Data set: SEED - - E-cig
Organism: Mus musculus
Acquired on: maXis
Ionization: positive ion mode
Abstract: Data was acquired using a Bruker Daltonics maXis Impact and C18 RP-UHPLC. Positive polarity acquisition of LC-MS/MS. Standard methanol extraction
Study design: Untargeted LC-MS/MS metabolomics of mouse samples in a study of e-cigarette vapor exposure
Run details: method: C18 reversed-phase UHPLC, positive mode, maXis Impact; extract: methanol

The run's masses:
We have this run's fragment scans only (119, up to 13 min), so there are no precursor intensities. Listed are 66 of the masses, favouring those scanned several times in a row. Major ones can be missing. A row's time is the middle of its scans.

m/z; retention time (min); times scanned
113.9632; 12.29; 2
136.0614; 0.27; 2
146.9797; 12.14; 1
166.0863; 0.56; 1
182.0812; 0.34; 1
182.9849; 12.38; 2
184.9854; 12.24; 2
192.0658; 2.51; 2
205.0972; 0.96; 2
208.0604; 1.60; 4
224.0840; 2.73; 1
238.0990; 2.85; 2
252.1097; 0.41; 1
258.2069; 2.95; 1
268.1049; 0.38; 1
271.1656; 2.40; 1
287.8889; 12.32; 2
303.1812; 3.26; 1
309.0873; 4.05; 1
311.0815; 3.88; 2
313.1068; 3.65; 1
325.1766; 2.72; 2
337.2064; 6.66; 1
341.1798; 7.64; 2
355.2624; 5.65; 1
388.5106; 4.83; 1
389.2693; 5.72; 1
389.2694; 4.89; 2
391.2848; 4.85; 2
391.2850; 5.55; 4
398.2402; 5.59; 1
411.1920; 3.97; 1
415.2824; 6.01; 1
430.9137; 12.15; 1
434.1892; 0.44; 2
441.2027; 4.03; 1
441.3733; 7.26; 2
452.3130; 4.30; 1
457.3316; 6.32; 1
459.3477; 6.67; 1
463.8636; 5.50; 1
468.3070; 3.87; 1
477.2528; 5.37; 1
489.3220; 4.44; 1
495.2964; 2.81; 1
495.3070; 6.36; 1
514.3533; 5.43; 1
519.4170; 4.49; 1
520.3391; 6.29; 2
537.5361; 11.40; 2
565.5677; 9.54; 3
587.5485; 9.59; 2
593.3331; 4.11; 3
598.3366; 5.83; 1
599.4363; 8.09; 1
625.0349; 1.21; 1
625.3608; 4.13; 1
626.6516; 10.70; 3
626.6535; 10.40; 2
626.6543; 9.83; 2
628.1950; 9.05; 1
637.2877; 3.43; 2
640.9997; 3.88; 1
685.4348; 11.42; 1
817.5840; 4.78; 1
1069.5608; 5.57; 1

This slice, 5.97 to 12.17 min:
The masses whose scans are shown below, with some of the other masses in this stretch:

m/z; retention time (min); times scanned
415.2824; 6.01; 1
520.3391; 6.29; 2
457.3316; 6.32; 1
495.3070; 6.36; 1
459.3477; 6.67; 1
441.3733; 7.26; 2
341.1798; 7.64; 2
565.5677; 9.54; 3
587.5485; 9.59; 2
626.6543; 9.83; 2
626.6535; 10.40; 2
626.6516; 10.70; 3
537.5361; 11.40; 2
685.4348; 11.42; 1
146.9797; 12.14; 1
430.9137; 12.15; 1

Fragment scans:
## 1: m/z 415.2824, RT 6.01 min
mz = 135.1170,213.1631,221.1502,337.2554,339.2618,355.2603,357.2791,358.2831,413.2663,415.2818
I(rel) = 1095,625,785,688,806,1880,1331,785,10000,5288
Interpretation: Ion formula C24H40NaO4+; adduct and structure open.

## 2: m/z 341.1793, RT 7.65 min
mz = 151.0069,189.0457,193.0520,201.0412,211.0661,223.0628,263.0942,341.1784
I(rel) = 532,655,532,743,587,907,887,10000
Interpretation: Likely siloxane background ion. This scan alone may not settle the call. Confidence 0.93.

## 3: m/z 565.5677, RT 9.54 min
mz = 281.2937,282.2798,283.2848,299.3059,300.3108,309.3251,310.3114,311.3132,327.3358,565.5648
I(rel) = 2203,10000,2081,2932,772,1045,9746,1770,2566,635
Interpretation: Likely N-[2-(hexadecanoylamino)ethyl]octadecanamide, CCCCCCCCCCCCCCCCCC(=O)NCCNC(=O)CCCCCCCCCCCCCCC or a close isomer (C36H72N2O2, [M+H]+). Confidence 0.73. Likely class: Fatty Acyls.
Peak formulas, by exact mass: 281.2937 C18H37N2+ | 282.2798 C18H36NO+ | 299.3059 C18H39N2O+ | 309.3251 C20H41N2+ | 310.3114 C20H40NO+ | 327.3358 C20H43N2O+ | 565.5648 C36H73N2O2+ precursor

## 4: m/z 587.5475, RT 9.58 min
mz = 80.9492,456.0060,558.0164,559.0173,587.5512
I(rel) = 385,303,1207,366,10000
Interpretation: Elutes with scan 3, and the two masses fit one molecule, C36H72N2O2, as [M+H]+ there and [M+Na]+ here. That would make the ion C36H72N2NaO2+.

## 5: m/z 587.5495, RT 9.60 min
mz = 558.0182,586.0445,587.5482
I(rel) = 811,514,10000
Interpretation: Appears at about the same time as scan 3, and the two masses fit one molecule, C36H72N2O2, as [M+H]+ there and [M+Na]+ here. So this ion is probably C36H72N2NaO2+.

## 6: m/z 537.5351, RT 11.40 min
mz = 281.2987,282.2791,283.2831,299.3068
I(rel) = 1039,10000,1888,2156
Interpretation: [M+H]+ of C34H68N2O2; a weak lead is N-[2-(hexadecanoylamino)ethyl]hexadecanamide, CCCCCCCCCCCCCCCC(=O)NCCNC(=O)CCCCCCCCCCCCCCC or something close to it. Confidence 0.66. Likely class: Fatty Acyls.
Peak formulas, by exact mass: 282.2791 C18H36NO+

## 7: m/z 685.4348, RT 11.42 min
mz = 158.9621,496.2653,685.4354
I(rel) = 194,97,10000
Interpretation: Best ion formula, uncertain: C42H63NaO4P+. Another ion of the same compound would help confirm this.

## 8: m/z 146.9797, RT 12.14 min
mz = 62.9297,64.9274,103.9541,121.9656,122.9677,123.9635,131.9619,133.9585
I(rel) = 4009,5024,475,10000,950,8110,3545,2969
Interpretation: Likely inorganic or metal-containing ion. Confidence 0.80.

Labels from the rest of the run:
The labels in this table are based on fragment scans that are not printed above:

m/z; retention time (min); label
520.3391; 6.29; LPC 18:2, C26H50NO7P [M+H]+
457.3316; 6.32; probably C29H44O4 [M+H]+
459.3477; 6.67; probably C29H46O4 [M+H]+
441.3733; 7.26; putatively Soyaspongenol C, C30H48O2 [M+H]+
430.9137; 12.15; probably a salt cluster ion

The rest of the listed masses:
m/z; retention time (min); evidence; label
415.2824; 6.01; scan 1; probably C24H40NaO4+
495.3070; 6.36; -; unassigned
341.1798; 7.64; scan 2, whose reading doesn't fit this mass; unassigned
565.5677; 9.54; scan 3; likely N-[2-(hexadecanoylamino)ethyl]octadecanamide or an isomer, C36H72N2O2 [M+H]+, usually a lab contaminant
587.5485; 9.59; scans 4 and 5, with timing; probably [M+Na]+ of the molecule that gives 565.5677 (likely N-[2-(hexadecanoylamino)ethyl]octadecanamide or an isomer), usually a lab contaminant
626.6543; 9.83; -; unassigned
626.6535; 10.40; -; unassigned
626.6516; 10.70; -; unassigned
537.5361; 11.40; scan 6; tentatively N-[2-(hexadecanoylamino)ethyl]hexadecanamide or an isomer, C34H68N2O2 [M+H]+, usually a lab contaminant
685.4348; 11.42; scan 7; tentatively C42H63NaO4P+
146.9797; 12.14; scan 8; probably an inorganic or metal-containing ion

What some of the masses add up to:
- At 9.54 min, 2 masses probably come from one molecule, likely N-[2-(hexadecanoylamino)ethyl]octadecanamide or an isomer (C36H72N2O2), usually a lab contaminant: 565.5677 [M+H]+ and 587.5485 [M+Na]+.